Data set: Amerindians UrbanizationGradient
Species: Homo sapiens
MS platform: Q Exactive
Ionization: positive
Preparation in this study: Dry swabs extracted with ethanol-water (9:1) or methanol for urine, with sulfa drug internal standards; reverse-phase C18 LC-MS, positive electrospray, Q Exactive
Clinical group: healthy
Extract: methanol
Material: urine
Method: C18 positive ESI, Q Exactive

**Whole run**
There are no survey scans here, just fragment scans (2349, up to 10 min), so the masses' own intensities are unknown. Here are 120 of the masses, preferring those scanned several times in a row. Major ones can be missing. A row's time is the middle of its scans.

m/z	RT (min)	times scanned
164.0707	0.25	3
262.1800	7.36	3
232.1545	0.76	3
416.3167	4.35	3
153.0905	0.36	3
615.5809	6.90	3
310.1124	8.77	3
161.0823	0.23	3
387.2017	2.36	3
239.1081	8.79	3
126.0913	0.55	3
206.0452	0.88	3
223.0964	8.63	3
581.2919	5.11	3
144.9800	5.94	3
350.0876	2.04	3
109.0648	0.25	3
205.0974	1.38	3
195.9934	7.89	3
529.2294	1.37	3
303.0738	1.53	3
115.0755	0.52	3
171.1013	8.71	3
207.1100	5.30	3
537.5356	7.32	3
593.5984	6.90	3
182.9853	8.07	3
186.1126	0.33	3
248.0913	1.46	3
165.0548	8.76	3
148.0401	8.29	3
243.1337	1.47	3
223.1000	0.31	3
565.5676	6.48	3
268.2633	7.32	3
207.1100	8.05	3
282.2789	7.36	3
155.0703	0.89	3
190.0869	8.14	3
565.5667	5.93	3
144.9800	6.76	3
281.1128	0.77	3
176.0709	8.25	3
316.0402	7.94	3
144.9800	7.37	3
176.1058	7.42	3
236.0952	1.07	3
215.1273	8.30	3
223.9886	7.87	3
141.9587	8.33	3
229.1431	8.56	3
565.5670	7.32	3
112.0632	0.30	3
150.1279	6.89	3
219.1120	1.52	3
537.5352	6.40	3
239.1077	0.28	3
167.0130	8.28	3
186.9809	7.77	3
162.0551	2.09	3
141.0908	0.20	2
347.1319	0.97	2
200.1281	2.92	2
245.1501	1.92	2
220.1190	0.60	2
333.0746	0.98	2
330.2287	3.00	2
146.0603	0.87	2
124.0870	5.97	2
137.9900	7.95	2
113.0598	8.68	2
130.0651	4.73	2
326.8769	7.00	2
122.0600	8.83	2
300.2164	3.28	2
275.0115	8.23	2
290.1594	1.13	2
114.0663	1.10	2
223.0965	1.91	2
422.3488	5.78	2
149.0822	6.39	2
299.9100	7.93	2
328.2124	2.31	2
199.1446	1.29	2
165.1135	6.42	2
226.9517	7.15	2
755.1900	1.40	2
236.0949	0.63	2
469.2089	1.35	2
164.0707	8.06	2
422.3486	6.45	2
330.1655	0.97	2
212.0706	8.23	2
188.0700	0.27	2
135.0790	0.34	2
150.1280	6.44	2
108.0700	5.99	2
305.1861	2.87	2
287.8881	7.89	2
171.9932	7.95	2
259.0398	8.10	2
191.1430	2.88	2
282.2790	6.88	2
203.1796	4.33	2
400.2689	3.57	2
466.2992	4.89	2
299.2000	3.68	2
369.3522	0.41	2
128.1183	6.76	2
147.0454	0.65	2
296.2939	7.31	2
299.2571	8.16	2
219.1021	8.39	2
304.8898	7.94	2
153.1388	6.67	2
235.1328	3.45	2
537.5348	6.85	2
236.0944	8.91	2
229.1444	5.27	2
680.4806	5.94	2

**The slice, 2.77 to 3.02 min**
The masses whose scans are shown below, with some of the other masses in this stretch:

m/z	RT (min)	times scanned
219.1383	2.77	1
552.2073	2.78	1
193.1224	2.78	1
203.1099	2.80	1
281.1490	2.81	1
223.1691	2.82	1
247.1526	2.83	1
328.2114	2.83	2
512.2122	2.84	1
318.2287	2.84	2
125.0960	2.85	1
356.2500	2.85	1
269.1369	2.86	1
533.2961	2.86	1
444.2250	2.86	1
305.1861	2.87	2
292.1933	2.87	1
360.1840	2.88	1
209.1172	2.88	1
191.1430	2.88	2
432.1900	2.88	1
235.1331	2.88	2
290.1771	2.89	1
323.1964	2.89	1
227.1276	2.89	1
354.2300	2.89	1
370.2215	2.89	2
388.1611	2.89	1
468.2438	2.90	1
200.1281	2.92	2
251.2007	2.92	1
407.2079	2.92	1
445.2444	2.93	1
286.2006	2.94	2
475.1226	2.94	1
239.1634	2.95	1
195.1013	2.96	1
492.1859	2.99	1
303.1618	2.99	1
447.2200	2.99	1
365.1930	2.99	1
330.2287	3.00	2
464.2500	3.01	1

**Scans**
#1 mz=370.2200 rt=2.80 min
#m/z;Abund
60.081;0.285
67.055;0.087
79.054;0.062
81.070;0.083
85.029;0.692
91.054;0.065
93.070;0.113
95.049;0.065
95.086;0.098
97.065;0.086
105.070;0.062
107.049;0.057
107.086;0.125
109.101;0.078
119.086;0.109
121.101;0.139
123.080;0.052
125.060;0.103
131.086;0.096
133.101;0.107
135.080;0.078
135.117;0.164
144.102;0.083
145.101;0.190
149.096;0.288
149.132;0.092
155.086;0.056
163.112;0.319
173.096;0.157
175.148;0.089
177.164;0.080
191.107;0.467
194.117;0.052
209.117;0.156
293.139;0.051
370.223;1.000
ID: Ion formula C19H32NO6+; adduct and structure open. Estimated probability 0.98.
Peaks:
m/z 60.081 C3H10N+
m/z 67.055 C5H7+
m/z 79.054 C6H7+
m/z 81.070 C6H9+
m/z 85.029 C4H5O2+
m/z 91.054 C7H7+
m/z 93.070 C7H9+
m/z 95.049 C6H7O+
m/z 95.086 C7H11+
m/z 97.065 C6H9O+
m/z 105.070 C8H9+
m/z 107.049 C7H7O+
m/z 107.086 C8H11+
m/z 109.101 C8H13+
m/z 119.086 C9H11+
m/z 121.101 C9H13+
m/z 123.080 C8H11O+
m/z 125.060 C7H9O2+
m/z 131.086 C10H11+
m/z 133.101 C10H13+
m/z 135.080 C9H11O+
m/z 135.117 C10H15+
m/z 144.102 C7H14NO2+
m/z 145.101 C11H13+
m/z 149.096 C10H13O+
m/z 149.132 C11H17+
m/z 155.086 C12H11+
m/z 163.112 C11H15O+
m/z 173.096 C12H13O+
m/z 175.148 C13H19+
m/z 177.164 C13H21+
m/z 191.107 C12H15O2+
m/z 194.117 C11H16NO2+
m/z 209.117 C12H17O3+
m/z 293.139 C16H21O5+
m/z 370.223 C19H32NO6+ precursor

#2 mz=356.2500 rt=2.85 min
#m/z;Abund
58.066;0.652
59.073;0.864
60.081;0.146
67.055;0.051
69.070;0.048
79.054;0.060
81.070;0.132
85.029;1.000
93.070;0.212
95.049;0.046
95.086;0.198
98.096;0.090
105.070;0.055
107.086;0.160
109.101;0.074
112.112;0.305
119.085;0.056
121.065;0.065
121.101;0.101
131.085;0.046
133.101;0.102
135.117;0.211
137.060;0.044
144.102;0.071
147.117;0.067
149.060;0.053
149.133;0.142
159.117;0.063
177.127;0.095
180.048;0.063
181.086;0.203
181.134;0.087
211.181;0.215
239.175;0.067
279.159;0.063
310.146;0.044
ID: Small ions: 149.133 C11H17+, 147.117 C11H15+, 135.117 C10H15+, 133.101 C10H13+, 121.101 C9H13+, 121.065 C8H9O+, 119.085 C9H11+, 112.112 C7H14N+, 109.101 C8H13+, 107.086 C8H11+, 105.070 C8H9+, 98.096 C6H12N+, 95.086 C7H11+, 93.070 C7H9+, 85.029 C4H5O2+, 81.070 C6H9+, 79.054 C6H7+, 67.055 C5H7+, 60.081 C3H10N+, 58.066 C3H8N+. Often a marker: 85.029 (the acylcarnitine marker); isomers are possible.

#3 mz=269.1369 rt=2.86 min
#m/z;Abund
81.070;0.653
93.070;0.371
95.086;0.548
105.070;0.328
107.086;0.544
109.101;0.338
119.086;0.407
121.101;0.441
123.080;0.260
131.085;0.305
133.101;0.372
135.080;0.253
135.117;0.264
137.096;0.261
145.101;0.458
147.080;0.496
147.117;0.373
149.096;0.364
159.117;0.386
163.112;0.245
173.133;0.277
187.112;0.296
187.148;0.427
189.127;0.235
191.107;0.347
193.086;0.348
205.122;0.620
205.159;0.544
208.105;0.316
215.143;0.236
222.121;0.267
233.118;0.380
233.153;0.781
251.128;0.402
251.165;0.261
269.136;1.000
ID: Small ions: 159.117 C12H15+, 149.096 C10H13O+, 147.117 C11H15+, 145.101 C11H13+, 137.096 C9H13O+, 135.117 C10H15+, 135.080 C9H11O+, 133.101 C10H13+, 131.085 C10H11+, 123.080 C8H11O+, 121.101 C9H13+, 119.086 C9H11+, 109.101 C8H13+, 107.086 C8H11+, 105.070 C8H9+, 95.086 C7H11+, 93.070 C7H9+, 81.070 C6H9+.

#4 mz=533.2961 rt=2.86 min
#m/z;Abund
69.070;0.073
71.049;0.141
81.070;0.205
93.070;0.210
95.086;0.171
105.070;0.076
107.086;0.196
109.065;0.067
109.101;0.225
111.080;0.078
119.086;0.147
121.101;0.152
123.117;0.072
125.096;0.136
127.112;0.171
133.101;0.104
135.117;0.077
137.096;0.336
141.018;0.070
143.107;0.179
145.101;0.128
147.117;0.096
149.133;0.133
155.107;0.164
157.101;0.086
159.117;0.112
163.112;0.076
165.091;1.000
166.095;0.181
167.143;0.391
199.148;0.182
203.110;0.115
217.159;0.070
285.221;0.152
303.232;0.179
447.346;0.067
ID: Tentative formulas, best first: C26H45O11+, score 0.86. Top candidate: [M+H]+ of C26H44O11. Assuming C26H45O11+: peaks explained: 303.232 C20H31O2+, 285.221 C20H29O+, 217.159 C15H21O+, 199.148 C15H19+, 167.143 C11H19O+, 165.091 C10H13O2+, 163.112 C11H15O+, 159.117 C12H15+, 157.101 C12H13+, 155.107 C9H15O2+, 149.133 C11H17+, 147.117 C11H15+, 145.101 C11H13+, 143.107 C8H15O2+, 141.018 C6H5O4+, 137.096 C9H13O+, 135.117 C10H15+, 133.101 C10H13+, 127.112 C8H15O+, 125.096 C8H13O+, 123.117 C9H15+, 121.101 C9H13+, 119.086 C9H11+, 111.080 C7H11O+, 109.101 C8H13+, 109.065 C7H9O+, 107.086 C8H11+, 105.070 C8H9+, 95.086 C7H11+, 93.070 C7H9+, 81.070 C6H9+, 71.049 C4H7O+, 69.070 C5H9+.

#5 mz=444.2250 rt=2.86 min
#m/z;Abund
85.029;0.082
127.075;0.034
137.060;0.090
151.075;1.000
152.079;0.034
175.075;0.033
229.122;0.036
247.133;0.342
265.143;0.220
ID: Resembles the [M+NH4]+ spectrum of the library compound (COc1c(CCC(=O)O)cccc1OC1OC(CO)C(O)C(O)C1O, m/z 376.1602); the precursor differs by +C5H8. 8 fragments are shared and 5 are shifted. That gives C21H30O9 ([M+NH4]+). The link is tentative.
Peaks:
m/z 85.029 C4H5O2+
m/z 137.060 C8H9O2+
m/z 151.075 C9H11O2+
m/z 247.133 C15H19O3+
m/z 265.143 C15H21O4+

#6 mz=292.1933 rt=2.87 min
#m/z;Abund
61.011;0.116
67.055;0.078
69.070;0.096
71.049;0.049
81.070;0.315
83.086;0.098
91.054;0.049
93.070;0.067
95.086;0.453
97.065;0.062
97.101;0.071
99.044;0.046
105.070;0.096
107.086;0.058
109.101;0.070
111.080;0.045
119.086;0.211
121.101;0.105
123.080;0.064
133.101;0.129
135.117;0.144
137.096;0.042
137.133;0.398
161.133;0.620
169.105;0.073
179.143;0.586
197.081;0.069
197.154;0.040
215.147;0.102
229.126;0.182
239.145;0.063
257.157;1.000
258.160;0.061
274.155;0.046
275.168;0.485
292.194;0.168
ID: Tentative formulas, best first: C14H30NO3S+, score 0.70. Assuming C14H30NO3S+: peaks explained: 275.168 C14H27O3S+, 257.157 C14H25O2S+, 229.126 C12H21O2S+, 215.147 C12H23OS+, 179.143 C12H19O+, 161.133 C12H17+, 137.133 C10H17+, 137.096 C9H13O+, 135.117 C10H15+, 133.101 C10H13+, 123.080 C8H11O+, 121.101 C9H13+, 119.086 C9H11+, 111.080 C7H11O+, 109.101 C8H13+, 107.086 C8H11+, 105.070 C8H9+, 99.044 C5H7O2+, 97.101 C7H13+, 97.065 C6H9O+, 95.086 C7H11+, 93.070 C7H9+, 91.054 C7H7+, 83.086 C6H11+, 81.070 C6H9+, 71.049 C4H7O+, 69.070 C5H9+, 67.055 C5H7+, 61.011 C2H5S+. Neutral losses: NH3 to 275.168, H2O + NH3 to 257.157.

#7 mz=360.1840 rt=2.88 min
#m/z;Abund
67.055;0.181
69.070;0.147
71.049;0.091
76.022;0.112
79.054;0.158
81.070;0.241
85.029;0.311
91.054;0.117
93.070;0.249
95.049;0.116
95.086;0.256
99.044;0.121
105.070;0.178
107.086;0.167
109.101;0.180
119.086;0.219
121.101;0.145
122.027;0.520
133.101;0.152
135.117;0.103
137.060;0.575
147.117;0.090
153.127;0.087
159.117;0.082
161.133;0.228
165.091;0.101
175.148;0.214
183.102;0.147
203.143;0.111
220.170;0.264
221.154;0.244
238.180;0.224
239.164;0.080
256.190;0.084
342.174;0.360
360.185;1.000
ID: Tentative composition C17H30NO5S+. Estimated probability 0.83.
Peaks:
m/z 67.055 C5H7+
m/z 69.070 C5H9+
m/z 71.049 C4H7O+
m/z 76.022 C2H6NS+
m/z 79.054 C6H7+
m/z 81.070 C6H9+
m/z 85.029 C4H5O2+
m/z 91.054 C7H7+
m/z 93.070 C7H9+
m/z 95.049 C6H7O+
m/z 95.086 C7H11+
m/z 99.044 C5H7O2+
m/z 105.070 C8H9+
m/z 107.086 C8H11+
m/z 109.101 C8H13+
m/z 119.086 C9H11+
m/z 121.101 C9H13+
m/z 122.027 C3H8NO2S+
m/z 133.101 C10H13+
m/z 135.117 C10H15+
m/z 137.060 C8H9O2+
m/z 147.117 C11H15+
m/z 153.127 C10H17O+
m/z 159.117 C12H15+
m/z 161.133 C12H17+
m/z 165.091 C10H13O2+
m/z 175.148 C13H19+
m/z 183.102 C10H15O3+
m/z 203.143 C14H19O+
m/z 220.170 C14H22NO+
m/z 221.154 C14H21O2+
m/z 238.180 C14H24NO2+
m/z 239.164 C14H23O3+
m/z 256.190 C14H26NO3+
m/z 342.174 C17H28NO4S+ loss of H2O
m/z 360.185 C17H30NO5S+ precursor

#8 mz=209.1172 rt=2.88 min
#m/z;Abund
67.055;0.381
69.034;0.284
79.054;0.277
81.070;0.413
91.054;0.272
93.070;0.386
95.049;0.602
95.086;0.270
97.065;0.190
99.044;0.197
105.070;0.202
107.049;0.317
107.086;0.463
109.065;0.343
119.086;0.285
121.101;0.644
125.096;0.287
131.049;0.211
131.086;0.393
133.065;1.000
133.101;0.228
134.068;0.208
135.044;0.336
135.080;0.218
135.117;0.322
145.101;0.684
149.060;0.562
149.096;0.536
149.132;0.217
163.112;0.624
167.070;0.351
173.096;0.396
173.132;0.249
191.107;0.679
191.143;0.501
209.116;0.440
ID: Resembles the [M+H]+ spectrum of 8-[3-oxo-2-[(E)-pent-2-enyl]cyclopenten-1-yl]octanoic acid (CCC=CCC1=C(CCCCCCCC(=O)O)CCC1=O, m/z 293.2111); the precursor differs by -C6H12. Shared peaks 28, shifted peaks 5. Formula C12H16O3, [M+H]+. The link is tentative.
Peaks:
m/z 79.054 C6H7+
m/z 81.070 C6H9+
m/z 91.054 C7H7+
m/z 93.070 C7H9+
m/z 95.049 C6H7O+
m/z 95.086 C7H11+
m/z 97.065 C6H9O+
m/z 105.070 C8H9+
m/z 107.049 C7H7O+
m/z 107.086 C8H11+
m/z 109.065 C7H9O+
m/z 119.086 C9H11+ loss of C3H6O3
m/z 121.101 C9H13+ loss of C3H4O3
m/z 131.086 C10H11+ loss of C2H6O3
m/z 133.065 C9H9O+ loss of C3H8O2
m/z 133.101 C10H13+ loss of C2H4O3
m/z 135.044 C8H7O2+ loss of C4H10O
m/z 135.080 C9H11O+ loss of C3H6O2
m/z 135.117 C10H15+ loss of C2H2O3
m/z 145.101 C11H13+ loss of CH2O2 + H2O
m/z 149.060 C9H9O2+ loss of C3H8O
m/z 149.096 C10H13O+ loss of C2H4O2
m/z 163.112 C11H15O+ loss of CH2O2
m/z 173.096 C12H13O+ loss of 2 H2O
m/z 191.107 C12H15O2+ loss of H2O
m/z 209.116 C12H17O3+ precursor

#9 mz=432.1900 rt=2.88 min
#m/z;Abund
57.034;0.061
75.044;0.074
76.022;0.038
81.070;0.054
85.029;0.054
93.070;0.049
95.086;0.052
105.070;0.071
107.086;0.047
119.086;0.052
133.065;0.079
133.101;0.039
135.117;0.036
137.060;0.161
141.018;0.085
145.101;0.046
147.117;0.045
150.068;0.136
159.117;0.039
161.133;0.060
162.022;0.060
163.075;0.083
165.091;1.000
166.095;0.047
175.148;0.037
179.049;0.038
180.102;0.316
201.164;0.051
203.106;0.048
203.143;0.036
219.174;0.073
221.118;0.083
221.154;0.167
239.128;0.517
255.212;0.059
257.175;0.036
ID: Small ions: 161.133 C12H17+, 119.086 C9H11+, 105.070 C8H9+, 95.086 C7H11+, 85.029 C4H5O2+, 81.070 C6H9+, 75.044 C3H7O2+, 57.034 C3H5O+.

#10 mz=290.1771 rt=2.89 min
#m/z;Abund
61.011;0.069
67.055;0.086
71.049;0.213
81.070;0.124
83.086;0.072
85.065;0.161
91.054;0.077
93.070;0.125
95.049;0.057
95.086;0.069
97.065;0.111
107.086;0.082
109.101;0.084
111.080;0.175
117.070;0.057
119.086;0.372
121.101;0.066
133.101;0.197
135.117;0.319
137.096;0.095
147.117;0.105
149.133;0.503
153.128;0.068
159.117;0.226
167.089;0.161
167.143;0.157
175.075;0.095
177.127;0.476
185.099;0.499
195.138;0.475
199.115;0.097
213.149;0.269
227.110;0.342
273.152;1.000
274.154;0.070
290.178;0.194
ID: Tentative composition C14H28NO3S+. Estimated probability 0.77.
Peaks:
m/z 61.011 C2H5S+
m/z 67.055 C5H7+
m/z 71.049 C4H7O+
m/z 81.070 C6H9+
m/z 83.086 C6H11+
m/z 85.065 C5H9O+
m/z 91.054 C7H7+
m/z 93.070 C7H9+
m/z 95.049 C6H7O+
m/z 95.086 C7H11+
m/z 97.065 C6H9O+
m/z 107.086 C8H11+
m/z 109.101 C8H13+
m/z 111.080 C7H11O+
m/z 117.070 C9H9+
m/z 119.086 C9H11+
m/z 121.101 C9H13+
m/z 133.101 C10H13+
m/z 135.117 C10H15+
m/z 137.096 C9H13O+
m/z 147.117 C11H15+
m/z 149.133 C11H17+
m/z 153.128 C10H17O+
m/z 159.117 C12H15+
m/z 167.143 C11H19O+
m/z 177.127 C12H17O+
m/z 185.099 C10H17OS+
m/z 195.138 C12H19O2+
m/z 199.115 C11H19OS+ loss of C3H9NO2
m/z 213.149 C12H21O3+ loss of C2H7NS
m/z 227.110 C12H19O2S+
m/z 273.152 C14H25O3S+ loss of NH3
m/z 290.178 C14H28NO3S+ precursor

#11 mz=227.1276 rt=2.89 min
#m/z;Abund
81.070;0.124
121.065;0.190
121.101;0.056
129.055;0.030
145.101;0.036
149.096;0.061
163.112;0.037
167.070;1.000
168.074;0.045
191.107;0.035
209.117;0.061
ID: Ion formula C12H19O4+; adduct and structure open. Possibly formed in the source. Estimated probability 1.00.
Peaks:
m/z 81.070 C6H9+
m/z 121.065 C8H9O+
m/z 121.101 C9H13+
m/z 149.096 C10H13O+ loss of C2H6O3
m/z 167.070 C9H11O3+ loss of C3H8O
m/z 209.117 C12H17O3+ loss of H2O

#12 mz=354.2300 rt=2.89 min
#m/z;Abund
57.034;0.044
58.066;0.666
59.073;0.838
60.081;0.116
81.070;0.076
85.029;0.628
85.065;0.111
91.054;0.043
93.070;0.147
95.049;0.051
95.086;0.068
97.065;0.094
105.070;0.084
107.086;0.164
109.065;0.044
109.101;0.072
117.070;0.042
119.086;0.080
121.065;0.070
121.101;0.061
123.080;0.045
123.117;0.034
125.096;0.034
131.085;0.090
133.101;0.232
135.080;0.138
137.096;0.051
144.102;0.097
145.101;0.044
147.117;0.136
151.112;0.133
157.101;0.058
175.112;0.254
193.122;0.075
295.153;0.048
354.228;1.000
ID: Tentative formulas, best first: C16H36NO5S+, score 0.12. Small ions: 151.112 C10H15O+, 147.117 C11H15+, 145.101 C11H13+, 144.102 C7H14NO2+, 135.080 C9H11O+, 133.101 C10H13+, 131.085 C10H11+, 123.080 C8H11O+, 121.101 C9H13+, 121.065 C8H9O+, 119.086 C9H11+, 109.101 C8H13+, 109.065 C7H9O+, 107.086 C8H11+, 105.070 C8H9+, 97.065 C6H9O+, 95.086 C7H11+, 95.049 C6H7O+, 93.070 C7H9+, 91.054 C7H7+, 85.065 C5H9O+, 85.029 C4H5O2+, 81.070 C6H9+, 60.081 C3H10N+, 58.066 C3H8N+, 57.034 C3H5O+. Often a marker: 85.029 (the acylcarnitine marker); isomers are possible.

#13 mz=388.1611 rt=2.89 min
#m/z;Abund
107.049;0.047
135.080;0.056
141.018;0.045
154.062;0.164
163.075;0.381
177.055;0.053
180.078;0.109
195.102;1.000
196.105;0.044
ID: Likely formula C17H22O9 ([M+NH4]+, ion C17H26NO9+). Estimated probability 1.00.
Structure candidates for C17H22O9 [M+NH4]+, most likely first:
C=CCc1cc(OC)c(OC2OC(C(=O)O)C(O)C(O)C2O)c(OC)c1 (in silico), p=16%
C=CCc1cc(OC)c(OC)c(OC2OC(C(=O)O)C(O)C(O)C2O)c1 (in silico), p=4%
other, p=80%
Peaks:
m/z 107.049 C7H7O+
m/z 135.080 C9H11O+
m/z 141.018 C6H5O4+
m/z 154.062 C8H10O3+•
m/z 163.075 C10H11O2+
m/z 177.055 C10H9O3+
m/z 180.078 C10H12O3+•
m/z 195.102 C11H15O3+

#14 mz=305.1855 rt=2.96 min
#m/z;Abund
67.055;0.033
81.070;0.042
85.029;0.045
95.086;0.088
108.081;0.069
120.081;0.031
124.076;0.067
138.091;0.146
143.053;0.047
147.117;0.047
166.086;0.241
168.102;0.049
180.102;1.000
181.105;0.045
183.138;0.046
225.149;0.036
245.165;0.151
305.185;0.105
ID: Ion formula C17H25N2O3+; adduct and structure open. Estimated probability 0.98.
Peaks:
m/z 81.070 C6H9+
m/z 85.029 C4H5O2+
m/z 95.086 C7H11+
m/z 108.081 C7H10N+
m/z 124.076 C7H10NO+
m/z 138.091 C8H12NO+
m/z 147.117 C11H15+
m/z 166.086 C9H12NO2+
m/z 168.102 C9H14NO2+
m/z 180.102 C10H14NO2+
m/z 183.138 C11H19O2+
m/z 245.165 C15H21N2O+ loss of C2H4O2
m/z 305.185 C17H25N2O3+ precursor

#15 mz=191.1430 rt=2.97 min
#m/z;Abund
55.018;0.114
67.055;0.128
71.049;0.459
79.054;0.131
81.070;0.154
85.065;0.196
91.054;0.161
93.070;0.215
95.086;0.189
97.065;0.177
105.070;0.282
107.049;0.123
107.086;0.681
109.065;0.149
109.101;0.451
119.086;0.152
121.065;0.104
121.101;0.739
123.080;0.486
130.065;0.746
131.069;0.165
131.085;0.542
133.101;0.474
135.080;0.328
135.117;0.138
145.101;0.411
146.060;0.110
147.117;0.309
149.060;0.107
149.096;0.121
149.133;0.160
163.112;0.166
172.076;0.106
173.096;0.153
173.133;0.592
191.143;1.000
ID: Ion formula C13H19O+; adduct and structure open. Estimated probability 1.00.
Peaks:
m/z 55.018 C3H3O+
m/z 67.055 C5H7+
m/z 71.049 C4H7O+
m/z 79.054 C6H7+
m/z 81.070 C6H9+
m/z 85.065 C5H9O+
m/z 91.054 C7H7+
m/z 93.070 C7H9+ loss of C6H10O
m/z 95.086 C7H11+ loss of C6H8O
m/z 97.065 C6H9O+ loss of C7H10
m/z 105.070 C8H9+ loss of C5H10O
m/z 107.049 C7H7O+ loss of C6H12
m/z 107.086 C8H11+ loss of C5H8O
m/z 109.065 C7H9O+ loss of C6H10
m/z 109.101 C8H13+ loss of C5H6O
m/z 119.086 C9H11+ loss of C4H8O
m/z 121.065 C8H9O+ loss of C5H10
m/z 121.101 C9H13+ loss of C4H6O
m/z 123.080 C8H11O+ loss of C5H8
m/z 131.085 C10H11+ loss of C3H8O
m/z 133.101 C10H13+ loss of C3H6O
m/z 135.080 C9H11O+ loss of C4H8
m/z 135.117 C10H15+ loss of C3H4O
m/z 145.101 C11H13+ loss of C2H6O
m/z 147.117 C11H15+ loss of C2H4O
m/z 149.096 C10H13O+ loss of C3H6
m/z 149.133 C11H17+ loss of C2H2O
m/z 163.112 C11H15O+ loss of C2H4
m/z 173.133 C13H17+ loss of H2O
m/z 191.143 C13H19O+ precursor

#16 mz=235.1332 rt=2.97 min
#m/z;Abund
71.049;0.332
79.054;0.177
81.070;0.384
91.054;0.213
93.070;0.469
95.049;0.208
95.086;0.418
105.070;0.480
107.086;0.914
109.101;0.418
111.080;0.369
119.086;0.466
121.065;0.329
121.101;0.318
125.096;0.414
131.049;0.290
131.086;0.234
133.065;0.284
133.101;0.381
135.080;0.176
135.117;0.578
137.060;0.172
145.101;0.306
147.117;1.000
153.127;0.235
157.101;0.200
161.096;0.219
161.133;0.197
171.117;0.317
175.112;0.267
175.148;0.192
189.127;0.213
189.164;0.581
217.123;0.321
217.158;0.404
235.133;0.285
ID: Ion formula C14H19O3+; adduct and structure open. Estimated probability 0.99.
Peaks:
m/z 71.049 C4H7O+
m/z 79.054 C6H7+
m/z 81.070 C6H9+
m/z 91.054 C7H7+
m/z 93.070 C7H9+
m/z 95.049 C6H7O+
m/z 95.086 C7H11+
m/z 105.070 C8H9+
m/z 107.086 C8H11+
m/z 109.101 C8H13+
m/z 111.080 C7H11O+
m/z 119.086 C9H11+
m/z 121.065 C8H9O+
m/z 121.101 C9H13+
m/z 125.096 C8H13O+
m/z 131.049 C9H7O+
m/z 131.086 C10H11+
m/z 133.065 C9H9O+
m/z 133.101 C10H13+
m/z 135.080 C9H11O+
m/z 135.117 C10H15+
m/z 137.060 C8H9O2+ loss of C6H10O
m/z 145.101 C11H13+ loss of C3H6O3
m/z 147.117 C11H15+ loss of C3H4O3
m/z 153.127 C10H17O+ loss of C4H2O2
m/z 157.101 C12H13+ loss of C2H6O3
m/z 161.096 C11H13O+ loss of C3H6O2
m/z 161.133 C12H17+ loss of C2H2O3
m/z 171.117 C13H15+ loss of CH2O2 + H2O
m/z 175.112 C12H15O+ loss of C2H4O2
m/z 189.127 C13H17O+ loss of CH2O2
m/z 217.123 C14H17O2+ loss of H2O
m/z 235.133 C14H19O3+ precursor

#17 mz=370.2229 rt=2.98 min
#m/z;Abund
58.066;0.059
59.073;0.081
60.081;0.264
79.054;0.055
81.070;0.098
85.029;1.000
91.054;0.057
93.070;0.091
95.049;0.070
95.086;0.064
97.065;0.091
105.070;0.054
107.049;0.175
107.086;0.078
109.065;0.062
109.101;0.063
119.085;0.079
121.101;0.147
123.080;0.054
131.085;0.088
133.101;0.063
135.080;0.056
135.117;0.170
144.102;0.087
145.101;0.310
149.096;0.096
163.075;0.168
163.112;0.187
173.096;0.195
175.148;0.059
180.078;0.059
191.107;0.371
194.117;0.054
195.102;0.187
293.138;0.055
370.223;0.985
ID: acylcarnitine; CAR 12:3;O2; C19H31NO6; [M+H]+.
Peaks:
m/z 58.066 C3H8N+
m/z 60.081 C3H10N+
m/z 79.054 C6H7+
m/z 81.070 C6H9+
m/z 85.029 C4H5O2+
m/z 91.054 C7H7+
m/z 93.070 C7H9+
m/z 95.049 C6H7O+
m/z 95.086 C7H11+
m/z 97.065 C6H9O+
m/z 105.070 C8H9+
m/z 107.049 C7H7O+
m/z 107.086 C8H11+
m/z 109.065 C7H9O+
m/z 109.101 C8H13+
m/z 119.085 C9H11+
m/z 121.101 C9H13+
m/z 123.080 C8H11O+
m/z 131.085 C10H11+
m/z 133.101 C10H13+
m/z 135.080 C9H11O+
m/z 135.117 C10H15+
m/z 144.102 C7H14NO2+
m/z 145.101 C11H13+
m/z 149.096 C10H13O+
m/z 163.075 C10H11O2+
m/z 163.112 C11H15O+
m/z 173.096 C12H13O+
m/z 175.148 C13H19+
m/z 191.107 C12H15O2+
m/z 194.117 C11H16NO2+
m/z 195.102 C11H15O3+
m/z 293.138 C16H21O5+
m/z 370.223 C19H32NO6+ precursor

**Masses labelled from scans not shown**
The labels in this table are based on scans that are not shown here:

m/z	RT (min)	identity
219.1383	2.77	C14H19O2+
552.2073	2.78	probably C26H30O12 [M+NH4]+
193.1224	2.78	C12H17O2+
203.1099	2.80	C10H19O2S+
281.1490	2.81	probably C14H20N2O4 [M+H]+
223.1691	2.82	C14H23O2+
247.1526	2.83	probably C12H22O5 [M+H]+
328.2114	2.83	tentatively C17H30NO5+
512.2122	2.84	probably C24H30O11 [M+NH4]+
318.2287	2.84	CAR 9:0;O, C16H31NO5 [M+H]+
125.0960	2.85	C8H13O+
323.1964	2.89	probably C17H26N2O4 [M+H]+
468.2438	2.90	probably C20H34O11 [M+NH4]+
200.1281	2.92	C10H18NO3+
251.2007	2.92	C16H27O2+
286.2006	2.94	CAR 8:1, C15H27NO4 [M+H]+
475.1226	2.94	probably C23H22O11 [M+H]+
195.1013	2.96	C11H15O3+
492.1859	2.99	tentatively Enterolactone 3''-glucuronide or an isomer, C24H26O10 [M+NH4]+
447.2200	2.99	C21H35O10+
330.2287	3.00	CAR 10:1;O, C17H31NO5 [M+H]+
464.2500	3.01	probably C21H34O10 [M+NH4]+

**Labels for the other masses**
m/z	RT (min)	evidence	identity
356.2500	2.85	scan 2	unlabelled
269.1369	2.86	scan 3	unlabelled
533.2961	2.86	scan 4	unlabelled
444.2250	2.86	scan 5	probably C21H30O9 [M+NH4]+
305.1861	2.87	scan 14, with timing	probably [M+H-H2O]+ of the molecule that gives 323.1964 (C17H26N2O4)
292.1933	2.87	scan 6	unlabelled
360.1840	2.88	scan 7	tentatively C17H30NO5S+
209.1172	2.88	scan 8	probably C12H16O3 [M+H]+
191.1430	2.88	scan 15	C13H19O+
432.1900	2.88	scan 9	unlabelled
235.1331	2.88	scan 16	C14H19O3+
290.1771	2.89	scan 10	tentatively C14H28NO3S+
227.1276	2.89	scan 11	C12H19O4+
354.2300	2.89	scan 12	unlabelled
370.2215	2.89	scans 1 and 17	CAR 12:3;O2, C19H31NO6 [M+H]+
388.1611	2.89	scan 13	probably C17H22O9 [M+NH4]+
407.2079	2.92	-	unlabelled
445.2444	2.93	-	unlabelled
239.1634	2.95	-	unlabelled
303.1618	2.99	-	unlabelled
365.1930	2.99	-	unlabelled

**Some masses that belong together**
- At 2.89 min, 2 masses probably come from one molecule, C17H26N2O4: 323.1964 [M+H]+ and 305.1861 [M+H-H2O]+.